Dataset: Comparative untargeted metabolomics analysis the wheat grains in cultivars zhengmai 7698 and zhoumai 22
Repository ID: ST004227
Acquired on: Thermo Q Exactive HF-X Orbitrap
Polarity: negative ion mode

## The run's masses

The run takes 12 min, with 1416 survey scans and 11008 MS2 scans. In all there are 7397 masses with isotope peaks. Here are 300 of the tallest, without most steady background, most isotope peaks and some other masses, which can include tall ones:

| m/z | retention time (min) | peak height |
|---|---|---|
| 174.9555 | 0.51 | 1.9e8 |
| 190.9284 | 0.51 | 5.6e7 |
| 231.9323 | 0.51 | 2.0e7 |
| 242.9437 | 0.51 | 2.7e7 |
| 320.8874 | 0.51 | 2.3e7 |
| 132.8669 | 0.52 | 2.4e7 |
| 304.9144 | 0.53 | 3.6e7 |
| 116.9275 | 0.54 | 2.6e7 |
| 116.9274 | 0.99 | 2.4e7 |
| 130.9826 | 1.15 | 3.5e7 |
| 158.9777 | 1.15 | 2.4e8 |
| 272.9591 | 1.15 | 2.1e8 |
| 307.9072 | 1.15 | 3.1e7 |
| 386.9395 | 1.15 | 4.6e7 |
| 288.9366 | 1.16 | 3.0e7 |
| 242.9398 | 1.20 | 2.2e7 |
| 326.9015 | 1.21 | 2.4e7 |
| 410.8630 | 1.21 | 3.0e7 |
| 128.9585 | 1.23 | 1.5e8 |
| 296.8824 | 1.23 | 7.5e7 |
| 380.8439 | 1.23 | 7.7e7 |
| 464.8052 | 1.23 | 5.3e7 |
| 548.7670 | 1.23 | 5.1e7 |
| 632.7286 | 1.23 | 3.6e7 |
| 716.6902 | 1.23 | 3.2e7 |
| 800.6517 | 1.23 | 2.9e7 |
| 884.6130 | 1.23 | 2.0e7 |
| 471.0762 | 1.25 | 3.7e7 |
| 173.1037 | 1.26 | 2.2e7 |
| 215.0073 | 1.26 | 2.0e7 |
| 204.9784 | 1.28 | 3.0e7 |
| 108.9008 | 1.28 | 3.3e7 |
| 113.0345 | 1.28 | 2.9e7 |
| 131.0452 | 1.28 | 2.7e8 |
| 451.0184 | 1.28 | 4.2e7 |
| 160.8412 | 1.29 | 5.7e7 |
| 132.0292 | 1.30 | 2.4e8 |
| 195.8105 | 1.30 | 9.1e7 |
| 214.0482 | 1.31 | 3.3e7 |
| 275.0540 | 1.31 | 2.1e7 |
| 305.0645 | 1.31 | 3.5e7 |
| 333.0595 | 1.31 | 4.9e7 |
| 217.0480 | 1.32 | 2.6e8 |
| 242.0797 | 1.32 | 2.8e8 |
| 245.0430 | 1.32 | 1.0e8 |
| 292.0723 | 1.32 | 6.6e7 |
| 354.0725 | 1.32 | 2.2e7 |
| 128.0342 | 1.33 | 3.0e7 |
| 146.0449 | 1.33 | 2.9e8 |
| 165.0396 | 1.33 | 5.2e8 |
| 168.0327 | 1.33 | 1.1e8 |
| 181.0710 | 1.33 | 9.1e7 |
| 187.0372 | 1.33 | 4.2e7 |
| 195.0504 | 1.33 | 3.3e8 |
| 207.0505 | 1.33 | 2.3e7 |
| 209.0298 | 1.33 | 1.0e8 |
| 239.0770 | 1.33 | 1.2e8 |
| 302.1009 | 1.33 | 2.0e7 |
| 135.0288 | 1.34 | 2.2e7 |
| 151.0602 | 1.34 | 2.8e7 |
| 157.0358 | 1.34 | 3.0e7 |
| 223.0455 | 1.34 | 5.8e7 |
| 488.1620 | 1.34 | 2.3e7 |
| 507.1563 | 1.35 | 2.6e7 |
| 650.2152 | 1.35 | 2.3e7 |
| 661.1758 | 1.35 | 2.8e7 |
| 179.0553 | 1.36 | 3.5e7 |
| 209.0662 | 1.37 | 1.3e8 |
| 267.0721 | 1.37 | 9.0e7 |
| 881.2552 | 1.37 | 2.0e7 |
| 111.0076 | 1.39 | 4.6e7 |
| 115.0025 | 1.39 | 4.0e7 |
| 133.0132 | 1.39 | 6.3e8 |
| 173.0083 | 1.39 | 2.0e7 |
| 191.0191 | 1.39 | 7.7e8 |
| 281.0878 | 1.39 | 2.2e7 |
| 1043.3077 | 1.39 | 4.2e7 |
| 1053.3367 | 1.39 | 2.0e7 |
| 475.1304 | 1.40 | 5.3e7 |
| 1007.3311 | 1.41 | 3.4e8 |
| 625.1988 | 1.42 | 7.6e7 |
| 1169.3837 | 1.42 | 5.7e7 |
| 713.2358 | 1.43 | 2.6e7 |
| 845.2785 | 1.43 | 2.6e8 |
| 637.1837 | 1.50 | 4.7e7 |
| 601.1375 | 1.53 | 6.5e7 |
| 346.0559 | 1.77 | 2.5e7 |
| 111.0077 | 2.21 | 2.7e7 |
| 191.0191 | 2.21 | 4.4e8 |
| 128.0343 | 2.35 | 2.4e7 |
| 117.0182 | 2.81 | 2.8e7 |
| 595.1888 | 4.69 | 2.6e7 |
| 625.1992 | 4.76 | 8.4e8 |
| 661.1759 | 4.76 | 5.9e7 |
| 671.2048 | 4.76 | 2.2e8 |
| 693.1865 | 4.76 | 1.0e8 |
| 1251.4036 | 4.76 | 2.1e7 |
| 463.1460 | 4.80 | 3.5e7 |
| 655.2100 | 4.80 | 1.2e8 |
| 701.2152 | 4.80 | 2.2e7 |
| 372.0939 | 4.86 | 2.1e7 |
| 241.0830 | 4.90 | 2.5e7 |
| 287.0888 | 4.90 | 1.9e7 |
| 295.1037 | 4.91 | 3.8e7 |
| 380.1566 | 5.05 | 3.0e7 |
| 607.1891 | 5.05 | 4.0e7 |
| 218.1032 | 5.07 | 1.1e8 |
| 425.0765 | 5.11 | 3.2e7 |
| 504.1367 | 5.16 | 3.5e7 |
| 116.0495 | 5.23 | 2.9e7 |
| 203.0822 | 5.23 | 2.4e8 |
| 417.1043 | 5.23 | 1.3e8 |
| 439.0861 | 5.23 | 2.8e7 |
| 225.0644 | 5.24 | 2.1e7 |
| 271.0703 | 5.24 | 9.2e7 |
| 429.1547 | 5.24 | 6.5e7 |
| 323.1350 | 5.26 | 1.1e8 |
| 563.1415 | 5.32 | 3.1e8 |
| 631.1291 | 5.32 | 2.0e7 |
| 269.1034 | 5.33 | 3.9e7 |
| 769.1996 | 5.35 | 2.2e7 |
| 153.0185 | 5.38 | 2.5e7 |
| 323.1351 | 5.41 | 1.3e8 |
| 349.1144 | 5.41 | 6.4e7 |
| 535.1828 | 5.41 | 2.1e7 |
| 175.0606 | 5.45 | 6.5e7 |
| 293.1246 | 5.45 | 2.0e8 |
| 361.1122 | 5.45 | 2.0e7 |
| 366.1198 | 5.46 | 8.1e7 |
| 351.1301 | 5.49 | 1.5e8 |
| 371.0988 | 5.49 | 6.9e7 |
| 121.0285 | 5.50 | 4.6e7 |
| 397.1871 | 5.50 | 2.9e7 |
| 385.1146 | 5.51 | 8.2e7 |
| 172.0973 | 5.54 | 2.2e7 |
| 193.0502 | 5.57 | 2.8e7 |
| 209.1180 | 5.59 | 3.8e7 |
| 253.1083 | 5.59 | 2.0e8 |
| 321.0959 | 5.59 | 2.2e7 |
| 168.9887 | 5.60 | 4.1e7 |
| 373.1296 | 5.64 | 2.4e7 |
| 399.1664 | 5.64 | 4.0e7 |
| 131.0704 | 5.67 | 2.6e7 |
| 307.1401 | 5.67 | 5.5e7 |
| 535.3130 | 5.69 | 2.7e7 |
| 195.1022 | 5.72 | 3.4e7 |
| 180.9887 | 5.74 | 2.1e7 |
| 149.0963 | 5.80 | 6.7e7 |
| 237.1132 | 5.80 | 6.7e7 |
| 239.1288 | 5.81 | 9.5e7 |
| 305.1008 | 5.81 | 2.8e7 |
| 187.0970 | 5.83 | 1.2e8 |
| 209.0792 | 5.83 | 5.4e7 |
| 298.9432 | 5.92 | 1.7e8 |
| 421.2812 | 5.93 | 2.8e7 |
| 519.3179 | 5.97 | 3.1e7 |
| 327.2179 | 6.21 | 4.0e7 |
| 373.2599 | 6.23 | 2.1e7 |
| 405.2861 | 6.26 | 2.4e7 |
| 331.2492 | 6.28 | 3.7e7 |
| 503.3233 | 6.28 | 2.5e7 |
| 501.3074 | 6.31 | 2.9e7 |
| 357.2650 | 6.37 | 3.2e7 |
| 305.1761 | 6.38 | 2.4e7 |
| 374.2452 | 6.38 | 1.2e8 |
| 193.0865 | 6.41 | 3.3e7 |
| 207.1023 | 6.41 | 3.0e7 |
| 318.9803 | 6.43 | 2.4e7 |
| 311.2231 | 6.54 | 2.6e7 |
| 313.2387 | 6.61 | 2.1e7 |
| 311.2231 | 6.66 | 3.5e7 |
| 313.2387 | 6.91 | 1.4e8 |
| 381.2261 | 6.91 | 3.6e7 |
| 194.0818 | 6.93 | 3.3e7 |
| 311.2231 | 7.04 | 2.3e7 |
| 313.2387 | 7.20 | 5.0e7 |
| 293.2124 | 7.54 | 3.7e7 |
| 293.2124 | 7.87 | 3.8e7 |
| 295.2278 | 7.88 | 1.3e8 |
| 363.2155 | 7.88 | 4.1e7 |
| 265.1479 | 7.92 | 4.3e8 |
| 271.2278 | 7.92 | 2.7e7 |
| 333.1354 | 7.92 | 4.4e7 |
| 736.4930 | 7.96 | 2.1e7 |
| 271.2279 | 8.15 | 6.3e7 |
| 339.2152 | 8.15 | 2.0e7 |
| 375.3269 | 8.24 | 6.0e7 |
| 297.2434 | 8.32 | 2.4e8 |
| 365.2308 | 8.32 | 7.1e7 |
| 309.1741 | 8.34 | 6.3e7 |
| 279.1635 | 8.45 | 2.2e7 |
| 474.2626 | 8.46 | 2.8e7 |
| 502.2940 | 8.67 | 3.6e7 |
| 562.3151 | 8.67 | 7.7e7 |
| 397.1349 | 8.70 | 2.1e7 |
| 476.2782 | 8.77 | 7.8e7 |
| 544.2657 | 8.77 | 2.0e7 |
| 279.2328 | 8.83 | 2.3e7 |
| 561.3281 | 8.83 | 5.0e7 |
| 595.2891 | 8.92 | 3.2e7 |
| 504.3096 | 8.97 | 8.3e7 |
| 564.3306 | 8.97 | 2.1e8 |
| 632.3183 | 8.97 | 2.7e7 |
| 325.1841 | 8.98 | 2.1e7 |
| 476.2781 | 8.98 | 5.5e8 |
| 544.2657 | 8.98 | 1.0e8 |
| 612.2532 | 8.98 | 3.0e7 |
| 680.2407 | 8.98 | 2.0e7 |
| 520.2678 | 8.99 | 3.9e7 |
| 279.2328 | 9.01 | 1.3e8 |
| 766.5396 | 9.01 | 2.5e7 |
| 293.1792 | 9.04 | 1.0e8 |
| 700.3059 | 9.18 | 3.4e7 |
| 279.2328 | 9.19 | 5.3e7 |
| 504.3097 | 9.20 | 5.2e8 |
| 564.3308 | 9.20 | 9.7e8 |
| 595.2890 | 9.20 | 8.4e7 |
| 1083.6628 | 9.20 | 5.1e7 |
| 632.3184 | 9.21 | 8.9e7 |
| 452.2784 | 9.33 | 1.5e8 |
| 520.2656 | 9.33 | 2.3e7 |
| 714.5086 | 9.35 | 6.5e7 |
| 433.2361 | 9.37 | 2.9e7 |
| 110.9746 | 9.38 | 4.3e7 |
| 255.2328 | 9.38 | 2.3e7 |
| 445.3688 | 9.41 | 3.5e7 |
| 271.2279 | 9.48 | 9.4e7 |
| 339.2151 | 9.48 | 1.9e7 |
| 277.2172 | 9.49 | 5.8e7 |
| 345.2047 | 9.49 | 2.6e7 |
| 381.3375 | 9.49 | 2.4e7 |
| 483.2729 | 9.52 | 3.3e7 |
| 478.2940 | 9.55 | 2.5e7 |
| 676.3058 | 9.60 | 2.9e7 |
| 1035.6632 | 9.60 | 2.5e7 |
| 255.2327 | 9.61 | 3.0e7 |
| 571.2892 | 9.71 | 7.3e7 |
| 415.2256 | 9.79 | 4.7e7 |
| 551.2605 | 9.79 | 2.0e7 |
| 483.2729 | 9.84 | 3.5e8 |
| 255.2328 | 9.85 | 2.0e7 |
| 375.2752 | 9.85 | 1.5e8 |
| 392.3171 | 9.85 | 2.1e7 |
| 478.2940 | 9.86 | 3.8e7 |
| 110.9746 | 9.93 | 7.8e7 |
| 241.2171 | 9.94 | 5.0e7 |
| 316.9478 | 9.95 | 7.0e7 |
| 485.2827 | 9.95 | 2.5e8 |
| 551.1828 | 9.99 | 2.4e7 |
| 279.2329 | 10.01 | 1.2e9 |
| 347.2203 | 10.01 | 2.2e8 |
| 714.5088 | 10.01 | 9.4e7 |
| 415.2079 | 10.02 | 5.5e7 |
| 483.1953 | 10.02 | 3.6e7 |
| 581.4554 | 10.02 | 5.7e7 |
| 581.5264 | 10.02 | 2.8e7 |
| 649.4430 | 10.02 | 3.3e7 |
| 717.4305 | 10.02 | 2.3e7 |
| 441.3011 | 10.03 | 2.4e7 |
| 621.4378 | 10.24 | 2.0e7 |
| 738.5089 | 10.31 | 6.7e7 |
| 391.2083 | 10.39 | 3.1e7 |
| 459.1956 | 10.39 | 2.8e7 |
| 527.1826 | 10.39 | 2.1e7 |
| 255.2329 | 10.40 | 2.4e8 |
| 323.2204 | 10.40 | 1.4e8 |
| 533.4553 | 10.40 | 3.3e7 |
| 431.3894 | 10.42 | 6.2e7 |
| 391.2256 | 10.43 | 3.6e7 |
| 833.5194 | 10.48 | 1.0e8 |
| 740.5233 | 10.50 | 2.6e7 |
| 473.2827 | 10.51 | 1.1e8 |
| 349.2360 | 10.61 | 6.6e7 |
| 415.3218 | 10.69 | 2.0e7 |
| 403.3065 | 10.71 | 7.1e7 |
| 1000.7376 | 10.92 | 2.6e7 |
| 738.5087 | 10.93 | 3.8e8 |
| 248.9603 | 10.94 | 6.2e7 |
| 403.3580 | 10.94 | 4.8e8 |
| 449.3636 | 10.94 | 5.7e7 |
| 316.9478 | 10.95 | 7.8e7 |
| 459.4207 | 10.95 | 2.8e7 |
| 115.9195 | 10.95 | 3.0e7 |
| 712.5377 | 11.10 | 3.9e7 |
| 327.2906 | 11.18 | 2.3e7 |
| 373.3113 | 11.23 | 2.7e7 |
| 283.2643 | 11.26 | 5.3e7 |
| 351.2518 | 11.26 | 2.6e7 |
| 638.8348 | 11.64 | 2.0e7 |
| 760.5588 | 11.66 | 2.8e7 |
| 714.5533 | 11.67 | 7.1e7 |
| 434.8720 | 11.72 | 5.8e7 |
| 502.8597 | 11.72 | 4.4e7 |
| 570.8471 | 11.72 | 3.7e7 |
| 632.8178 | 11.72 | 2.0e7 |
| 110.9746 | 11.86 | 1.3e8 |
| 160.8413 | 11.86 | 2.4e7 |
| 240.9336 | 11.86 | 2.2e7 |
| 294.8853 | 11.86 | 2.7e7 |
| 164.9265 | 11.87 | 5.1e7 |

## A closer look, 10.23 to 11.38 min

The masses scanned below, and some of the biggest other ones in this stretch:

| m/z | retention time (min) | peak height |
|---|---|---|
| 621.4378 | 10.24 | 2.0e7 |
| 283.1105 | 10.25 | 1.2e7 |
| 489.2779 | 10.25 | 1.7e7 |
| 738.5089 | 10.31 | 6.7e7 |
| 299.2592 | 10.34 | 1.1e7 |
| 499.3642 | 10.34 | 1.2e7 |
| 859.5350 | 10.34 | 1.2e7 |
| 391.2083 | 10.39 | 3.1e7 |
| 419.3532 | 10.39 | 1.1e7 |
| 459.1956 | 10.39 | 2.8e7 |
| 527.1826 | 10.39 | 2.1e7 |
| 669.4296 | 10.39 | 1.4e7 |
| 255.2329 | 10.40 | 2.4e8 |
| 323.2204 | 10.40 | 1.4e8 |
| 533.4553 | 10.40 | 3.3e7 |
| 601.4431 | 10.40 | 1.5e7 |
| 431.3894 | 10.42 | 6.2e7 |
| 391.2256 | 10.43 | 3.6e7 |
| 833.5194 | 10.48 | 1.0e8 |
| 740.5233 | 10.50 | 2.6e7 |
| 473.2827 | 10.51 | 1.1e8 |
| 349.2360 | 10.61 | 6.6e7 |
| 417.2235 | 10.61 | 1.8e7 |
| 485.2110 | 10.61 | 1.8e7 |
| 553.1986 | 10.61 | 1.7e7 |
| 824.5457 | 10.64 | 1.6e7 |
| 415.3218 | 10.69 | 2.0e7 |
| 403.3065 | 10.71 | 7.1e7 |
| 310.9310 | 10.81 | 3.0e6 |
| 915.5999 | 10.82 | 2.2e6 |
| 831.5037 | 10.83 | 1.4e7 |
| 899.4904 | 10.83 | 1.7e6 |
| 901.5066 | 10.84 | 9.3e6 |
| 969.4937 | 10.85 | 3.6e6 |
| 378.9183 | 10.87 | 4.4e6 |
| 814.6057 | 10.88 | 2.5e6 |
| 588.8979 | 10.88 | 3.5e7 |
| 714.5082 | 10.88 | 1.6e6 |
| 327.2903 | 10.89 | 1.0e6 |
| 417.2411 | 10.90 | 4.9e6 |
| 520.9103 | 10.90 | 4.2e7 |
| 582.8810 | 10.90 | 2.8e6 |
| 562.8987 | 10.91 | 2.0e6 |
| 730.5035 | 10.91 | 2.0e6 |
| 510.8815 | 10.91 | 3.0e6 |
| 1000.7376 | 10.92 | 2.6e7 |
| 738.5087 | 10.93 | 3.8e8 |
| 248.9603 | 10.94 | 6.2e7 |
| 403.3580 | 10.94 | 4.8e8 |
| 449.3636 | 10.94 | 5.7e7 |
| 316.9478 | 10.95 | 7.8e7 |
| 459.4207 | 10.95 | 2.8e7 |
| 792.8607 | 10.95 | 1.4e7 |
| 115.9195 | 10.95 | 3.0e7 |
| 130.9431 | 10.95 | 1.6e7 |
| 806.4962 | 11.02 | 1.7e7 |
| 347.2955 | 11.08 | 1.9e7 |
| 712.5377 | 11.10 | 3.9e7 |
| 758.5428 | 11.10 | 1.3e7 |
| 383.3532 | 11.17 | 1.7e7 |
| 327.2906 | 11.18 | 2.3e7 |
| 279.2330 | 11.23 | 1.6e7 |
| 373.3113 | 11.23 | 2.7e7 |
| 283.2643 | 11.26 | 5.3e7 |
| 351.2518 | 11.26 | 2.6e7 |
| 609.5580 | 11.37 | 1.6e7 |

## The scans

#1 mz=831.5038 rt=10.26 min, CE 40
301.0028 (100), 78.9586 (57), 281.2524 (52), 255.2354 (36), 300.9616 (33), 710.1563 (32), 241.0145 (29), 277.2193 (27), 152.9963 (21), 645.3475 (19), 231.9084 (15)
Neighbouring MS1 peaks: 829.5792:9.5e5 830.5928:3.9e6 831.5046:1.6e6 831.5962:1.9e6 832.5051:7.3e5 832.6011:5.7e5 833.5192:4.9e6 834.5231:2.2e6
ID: Best ion formula, uncertain: C43H76O13P-. This scan alone may not settle the call. The spectrum may be mixed.

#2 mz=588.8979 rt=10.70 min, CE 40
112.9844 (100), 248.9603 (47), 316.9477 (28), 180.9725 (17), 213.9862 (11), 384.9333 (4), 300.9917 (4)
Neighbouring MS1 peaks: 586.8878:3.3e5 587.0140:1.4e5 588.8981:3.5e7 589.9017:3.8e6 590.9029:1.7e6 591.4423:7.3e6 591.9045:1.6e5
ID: Reads as inorganic or metal-containing ion. Estimated probability 0.80.

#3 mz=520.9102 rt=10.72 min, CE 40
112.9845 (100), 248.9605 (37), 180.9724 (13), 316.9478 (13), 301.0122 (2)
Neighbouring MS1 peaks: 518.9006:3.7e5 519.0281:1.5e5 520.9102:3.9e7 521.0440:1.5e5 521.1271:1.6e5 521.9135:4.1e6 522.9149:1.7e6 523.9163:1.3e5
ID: Reads as inorganic or metal-containing ion. Estimated probability 0.80.

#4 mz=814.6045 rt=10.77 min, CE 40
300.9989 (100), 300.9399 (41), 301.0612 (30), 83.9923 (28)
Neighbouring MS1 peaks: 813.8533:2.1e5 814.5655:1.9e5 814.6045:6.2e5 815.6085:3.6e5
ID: Best ion formula, uncertain: C45H84NO11-. This ion alone may not settle the call.

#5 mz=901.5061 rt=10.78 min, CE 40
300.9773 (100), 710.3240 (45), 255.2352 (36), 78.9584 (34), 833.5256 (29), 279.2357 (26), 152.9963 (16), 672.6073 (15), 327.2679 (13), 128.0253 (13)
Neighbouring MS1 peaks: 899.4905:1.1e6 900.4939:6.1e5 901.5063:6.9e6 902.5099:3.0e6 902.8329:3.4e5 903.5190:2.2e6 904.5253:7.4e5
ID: Best ion formula, uncertain: C44H79NaO15P-. This ion alone may not settle the call.

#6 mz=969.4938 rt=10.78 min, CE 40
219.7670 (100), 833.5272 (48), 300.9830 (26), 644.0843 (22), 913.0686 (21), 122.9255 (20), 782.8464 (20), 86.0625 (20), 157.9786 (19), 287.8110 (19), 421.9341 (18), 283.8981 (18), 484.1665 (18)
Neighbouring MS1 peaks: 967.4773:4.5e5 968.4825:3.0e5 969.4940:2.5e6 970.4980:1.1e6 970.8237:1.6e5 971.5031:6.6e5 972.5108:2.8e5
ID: Best ion formula, uncertain: C47H77F3O15P-. This ion alone may not settle the call. Some main peaks are unassigned, so the spectrum may be mixed.

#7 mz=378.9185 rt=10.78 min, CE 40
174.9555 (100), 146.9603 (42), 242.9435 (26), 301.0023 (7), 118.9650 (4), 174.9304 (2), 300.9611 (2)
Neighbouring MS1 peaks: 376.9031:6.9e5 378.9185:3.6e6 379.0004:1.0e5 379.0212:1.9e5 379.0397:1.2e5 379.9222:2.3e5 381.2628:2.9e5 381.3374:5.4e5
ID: Reads as inorganic or metal-containing ion. Estimated probability 0.80.

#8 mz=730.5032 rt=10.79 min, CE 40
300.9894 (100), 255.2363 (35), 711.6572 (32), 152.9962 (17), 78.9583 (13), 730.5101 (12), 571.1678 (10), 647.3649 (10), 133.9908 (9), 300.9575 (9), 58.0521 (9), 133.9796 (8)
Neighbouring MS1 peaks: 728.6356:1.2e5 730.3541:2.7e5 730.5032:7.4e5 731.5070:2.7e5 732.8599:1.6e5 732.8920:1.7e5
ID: Best ion formula, uncertain: C39H73NO9P-. This ion alone may not settle the call.

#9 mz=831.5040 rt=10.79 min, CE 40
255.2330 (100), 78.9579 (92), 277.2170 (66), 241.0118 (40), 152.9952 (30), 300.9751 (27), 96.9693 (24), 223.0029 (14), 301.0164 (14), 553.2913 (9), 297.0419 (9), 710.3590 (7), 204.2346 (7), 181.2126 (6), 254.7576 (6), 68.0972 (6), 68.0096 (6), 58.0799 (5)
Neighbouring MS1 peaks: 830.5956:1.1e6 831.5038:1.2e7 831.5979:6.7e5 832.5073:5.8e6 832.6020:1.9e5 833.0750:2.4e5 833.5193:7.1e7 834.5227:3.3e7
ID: Best ion formula, uncertain: C43H76O13P-. This scan alone may not settle the call. Estimated probability 0.80.
Peak assignments: 78.9579 = O3P-; 96.9693 = H2O4P-; 152.9952 = C3H6O5P-; 553.2913 = C29H46O8P-

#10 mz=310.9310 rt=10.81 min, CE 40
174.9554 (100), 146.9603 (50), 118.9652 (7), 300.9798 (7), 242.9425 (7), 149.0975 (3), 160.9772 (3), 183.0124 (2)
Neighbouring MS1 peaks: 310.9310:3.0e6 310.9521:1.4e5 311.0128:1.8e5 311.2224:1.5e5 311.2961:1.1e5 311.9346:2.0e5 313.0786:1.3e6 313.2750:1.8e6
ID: Reads as inorganic or metal-containing ion. Estimated probability 0.80.

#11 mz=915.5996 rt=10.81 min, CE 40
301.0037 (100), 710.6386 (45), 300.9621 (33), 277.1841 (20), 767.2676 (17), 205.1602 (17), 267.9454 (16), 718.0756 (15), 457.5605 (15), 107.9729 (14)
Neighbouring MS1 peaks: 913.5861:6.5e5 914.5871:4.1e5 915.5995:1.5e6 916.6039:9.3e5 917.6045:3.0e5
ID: Best ion formula, uncertain: C56H83O10-. Some main peaks are unassigned, so the spectrum may be mixed.

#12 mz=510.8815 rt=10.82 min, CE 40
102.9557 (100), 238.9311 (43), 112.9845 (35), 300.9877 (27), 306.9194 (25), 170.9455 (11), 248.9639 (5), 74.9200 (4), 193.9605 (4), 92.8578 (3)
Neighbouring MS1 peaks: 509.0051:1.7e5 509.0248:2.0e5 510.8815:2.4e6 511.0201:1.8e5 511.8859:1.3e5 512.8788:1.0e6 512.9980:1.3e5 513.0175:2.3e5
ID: Reads as inorganic or metal-containing ion. Estimated probability 0.80.

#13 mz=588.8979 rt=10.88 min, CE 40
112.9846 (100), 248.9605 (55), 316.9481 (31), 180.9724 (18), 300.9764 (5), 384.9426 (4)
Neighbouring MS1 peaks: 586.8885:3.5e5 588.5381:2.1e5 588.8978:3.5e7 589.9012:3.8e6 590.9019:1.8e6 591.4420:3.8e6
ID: Reads as inorganic or metal-containing ion. Estimated probability 0.80.

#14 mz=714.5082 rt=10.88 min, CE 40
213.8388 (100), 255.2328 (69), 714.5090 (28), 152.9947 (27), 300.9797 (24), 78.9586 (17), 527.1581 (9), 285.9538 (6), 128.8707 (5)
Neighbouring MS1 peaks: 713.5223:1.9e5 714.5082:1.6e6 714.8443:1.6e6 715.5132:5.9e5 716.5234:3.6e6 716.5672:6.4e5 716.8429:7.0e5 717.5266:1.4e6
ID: The ion is C39H73NO8P-.

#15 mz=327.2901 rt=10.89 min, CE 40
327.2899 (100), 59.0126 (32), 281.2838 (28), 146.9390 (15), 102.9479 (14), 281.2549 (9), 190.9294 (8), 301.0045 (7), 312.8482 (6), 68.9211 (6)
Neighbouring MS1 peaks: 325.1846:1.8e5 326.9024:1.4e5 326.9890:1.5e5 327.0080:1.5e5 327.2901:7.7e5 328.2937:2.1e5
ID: Best ion formula, uncertain: C20H39O3-.

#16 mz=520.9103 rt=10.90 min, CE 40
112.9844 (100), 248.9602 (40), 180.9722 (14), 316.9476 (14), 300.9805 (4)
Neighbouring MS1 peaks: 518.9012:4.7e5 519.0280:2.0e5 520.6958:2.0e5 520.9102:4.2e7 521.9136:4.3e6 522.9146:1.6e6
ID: Reads as inorganic or metal-containing ion. Estimated probability 0.80.

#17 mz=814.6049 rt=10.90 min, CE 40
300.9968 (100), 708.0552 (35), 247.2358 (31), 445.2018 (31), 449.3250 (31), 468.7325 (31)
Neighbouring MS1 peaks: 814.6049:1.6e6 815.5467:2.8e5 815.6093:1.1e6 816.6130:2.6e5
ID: Best ion formula, uncertain: C45H84NO11-. This ion alone may not settle the call.

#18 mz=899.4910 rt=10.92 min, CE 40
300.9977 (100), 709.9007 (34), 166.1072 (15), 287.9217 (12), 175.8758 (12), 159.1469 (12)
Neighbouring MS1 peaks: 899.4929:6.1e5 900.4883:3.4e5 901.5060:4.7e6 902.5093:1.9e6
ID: Likely the lipid PI 34:3 (C43H77O13P, [M-H+HCOONa]-). This ion alone may not settle the call. Estimated probability 0.71.

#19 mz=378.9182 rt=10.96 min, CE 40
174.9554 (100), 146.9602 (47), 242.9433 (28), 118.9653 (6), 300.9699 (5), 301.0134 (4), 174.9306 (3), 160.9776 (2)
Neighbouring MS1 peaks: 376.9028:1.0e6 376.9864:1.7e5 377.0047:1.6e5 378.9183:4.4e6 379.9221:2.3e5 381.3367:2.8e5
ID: Reads as inorganic or metal-containing ion. Estimated probability 0.80.

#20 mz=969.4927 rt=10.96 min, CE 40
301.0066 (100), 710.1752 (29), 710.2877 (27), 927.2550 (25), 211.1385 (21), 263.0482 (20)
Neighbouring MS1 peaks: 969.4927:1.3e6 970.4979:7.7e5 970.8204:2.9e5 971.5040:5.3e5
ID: A weak lead: PI 36:5, C45H77O13P, [M+CF3COO]-. This ion alone may not settle the call. Estimated probability 0.67.

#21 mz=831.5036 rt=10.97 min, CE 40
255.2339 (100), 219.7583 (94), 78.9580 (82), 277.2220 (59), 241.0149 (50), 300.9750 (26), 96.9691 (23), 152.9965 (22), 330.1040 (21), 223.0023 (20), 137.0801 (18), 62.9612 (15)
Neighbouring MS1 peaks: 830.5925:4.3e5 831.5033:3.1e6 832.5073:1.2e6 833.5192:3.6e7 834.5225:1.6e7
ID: Appears at about the same time as scan 18, and together they fit one molecule, C43H77O13P, as [M-H+HCOONa]- there and [M-H]- here. That would make the ion C43H76O13P-.

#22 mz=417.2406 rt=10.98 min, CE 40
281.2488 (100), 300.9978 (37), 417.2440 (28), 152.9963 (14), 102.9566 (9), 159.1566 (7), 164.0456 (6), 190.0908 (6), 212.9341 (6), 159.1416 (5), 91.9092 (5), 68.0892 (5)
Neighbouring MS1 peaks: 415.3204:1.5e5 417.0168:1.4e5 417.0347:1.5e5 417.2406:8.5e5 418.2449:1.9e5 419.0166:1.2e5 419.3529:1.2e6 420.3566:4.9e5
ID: Best ion formula, uncertain: C21H38O6P-. This scan alone may not settle the call.

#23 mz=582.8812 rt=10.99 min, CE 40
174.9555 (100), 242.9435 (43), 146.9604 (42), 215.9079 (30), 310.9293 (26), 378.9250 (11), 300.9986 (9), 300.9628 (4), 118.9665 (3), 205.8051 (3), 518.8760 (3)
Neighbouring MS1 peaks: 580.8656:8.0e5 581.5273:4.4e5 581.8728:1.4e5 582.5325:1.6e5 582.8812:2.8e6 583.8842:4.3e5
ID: Reads as inorganic or metal-containing ion. Estimated probability 0.80.

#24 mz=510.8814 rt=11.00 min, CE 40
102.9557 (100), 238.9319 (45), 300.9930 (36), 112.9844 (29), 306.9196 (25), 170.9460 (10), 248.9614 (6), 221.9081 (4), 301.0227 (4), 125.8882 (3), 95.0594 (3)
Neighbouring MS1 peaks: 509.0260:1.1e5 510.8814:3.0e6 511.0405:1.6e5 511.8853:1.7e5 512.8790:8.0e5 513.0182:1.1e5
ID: Reads as inorganic or metal-containing ion. Estimated probability 0.80.

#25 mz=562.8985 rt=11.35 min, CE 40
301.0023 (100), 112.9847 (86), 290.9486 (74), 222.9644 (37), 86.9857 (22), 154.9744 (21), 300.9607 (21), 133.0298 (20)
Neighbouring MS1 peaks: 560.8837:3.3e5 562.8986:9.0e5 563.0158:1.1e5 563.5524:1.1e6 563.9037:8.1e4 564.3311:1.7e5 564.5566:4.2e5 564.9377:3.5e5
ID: Reads as inorganic or metal-containing ion. Estimated probability 0.80. The spectrum may be mixed.

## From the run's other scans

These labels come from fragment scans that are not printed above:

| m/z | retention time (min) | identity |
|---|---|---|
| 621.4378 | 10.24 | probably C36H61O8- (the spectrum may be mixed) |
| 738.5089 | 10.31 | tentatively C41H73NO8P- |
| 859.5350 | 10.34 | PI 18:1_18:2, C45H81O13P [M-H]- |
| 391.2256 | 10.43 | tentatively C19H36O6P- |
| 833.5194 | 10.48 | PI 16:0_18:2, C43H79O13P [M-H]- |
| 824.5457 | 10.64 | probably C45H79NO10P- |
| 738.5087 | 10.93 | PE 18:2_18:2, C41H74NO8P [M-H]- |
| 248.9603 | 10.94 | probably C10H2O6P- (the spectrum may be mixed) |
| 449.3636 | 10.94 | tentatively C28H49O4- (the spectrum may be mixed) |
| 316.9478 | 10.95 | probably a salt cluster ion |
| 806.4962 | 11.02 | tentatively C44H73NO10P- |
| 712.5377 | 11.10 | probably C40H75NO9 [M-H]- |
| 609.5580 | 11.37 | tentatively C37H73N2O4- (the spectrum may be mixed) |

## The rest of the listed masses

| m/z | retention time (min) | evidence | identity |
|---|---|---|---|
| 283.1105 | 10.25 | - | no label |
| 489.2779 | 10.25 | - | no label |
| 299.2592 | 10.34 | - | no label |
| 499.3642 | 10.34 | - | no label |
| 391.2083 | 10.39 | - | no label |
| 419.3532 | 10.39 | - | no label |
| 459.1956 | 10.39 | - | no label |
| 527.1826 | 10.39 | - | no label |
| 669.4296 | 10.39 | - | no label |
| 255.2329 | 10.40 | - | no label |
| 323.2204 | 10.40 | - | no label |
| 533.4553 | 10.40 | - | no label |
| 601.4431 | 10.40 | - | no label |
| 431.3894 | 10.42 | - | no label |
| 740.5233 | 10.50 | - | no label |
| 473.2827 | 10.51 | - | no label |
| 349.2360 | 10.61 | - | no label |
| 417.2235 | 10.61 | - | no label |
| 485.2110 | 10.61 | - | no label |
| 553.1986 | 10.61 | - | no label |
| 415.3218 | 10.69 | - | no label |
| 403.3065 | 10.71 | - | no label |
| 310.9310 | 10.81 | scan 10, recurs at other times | probably an inorganic or metal-containing ion (perhaps background, or a peak's tail) |
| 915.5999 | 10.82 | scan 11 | tentatively C56H83O10- (the spectrum may be mixed) |
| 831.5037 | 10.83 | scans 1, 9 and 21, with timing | probably [M-H]- of the molecule that gives 899.4904 (likely PI 34:3) |
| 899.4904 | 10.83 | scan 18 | likely PI 34:3, C43H77O13P [M-H+HCOONa]- |
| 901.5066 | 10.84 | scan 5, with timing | tentatively C44H79NaO15P-, though it may just be [M+HCOO]- of the molecule that gives 969.4937 (tentatively PI 36:5) |
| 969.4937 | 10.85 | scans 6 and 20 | tentatively PI 36:5, C45H77O13P [M+CF3COO]- |
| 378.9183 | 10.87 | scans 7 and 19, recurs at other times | probably an inorganic or metal-containing ion (perhaps background, or a peak's tail) |
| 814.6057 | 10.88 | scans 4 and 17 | tentatively C45H84NO11- |
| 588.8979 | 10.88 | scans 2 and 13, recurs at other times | probably an inorganic or metal-containing ion (perhaps background, or a peak's tail) |
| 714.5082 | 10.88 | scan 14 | probably C39H73NO8P- |
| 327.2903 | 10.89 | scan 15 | tentatively C20H39O3- |
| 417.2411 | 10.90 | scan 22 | tentatively C21H38O6P- |
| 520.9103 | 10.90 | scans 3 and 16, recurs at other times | probably an inorganic or metal-containing ion (perhaps background, or a peak's tail) |
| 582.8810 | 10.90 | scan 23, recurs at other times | probably an inorganic or metal-containing ion (perhaps background, or a peak's tail) |
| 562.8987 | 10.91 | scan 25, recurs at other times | probably an inorganic or metal-containing ion (perhaps background, or a peak's tail) |
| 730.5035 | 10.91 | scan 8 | tentatively C39H73NO9P- |
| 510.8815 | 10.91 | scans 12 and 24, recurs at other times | probably an inorganic or metal-containing ion (perhaps background, or a peak's tail) |
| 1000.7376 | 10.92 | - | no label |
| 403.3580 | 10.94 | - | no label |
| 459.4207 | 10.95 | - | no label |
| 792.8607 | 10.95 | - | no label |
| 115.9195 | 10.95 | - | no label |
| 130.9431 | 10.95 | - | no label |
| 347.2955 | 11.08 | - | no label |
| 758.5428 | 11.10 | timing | probably [M+HCOO]- of the molecule that gives 712.5377 (C40H75NO9) |
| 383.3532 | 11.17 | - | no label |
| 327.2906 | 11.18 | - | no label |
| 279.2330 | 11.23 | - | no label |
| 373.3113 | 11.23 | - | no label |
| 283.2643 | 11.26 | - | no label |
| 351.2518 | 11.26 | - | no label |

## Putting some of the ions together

- At 10.83 min, 2 masses probably come from one molecule, likely PI 34:3 (C43H77O13P): 899.4904 [M-H+HCOONa]- and 831.5037 [M-H]-.
- At 11.10 min, 2 masses probably come from one molecule, C40H75NO9: 712.5377 [M-H]- and 758.5428 [M+HCOO]-.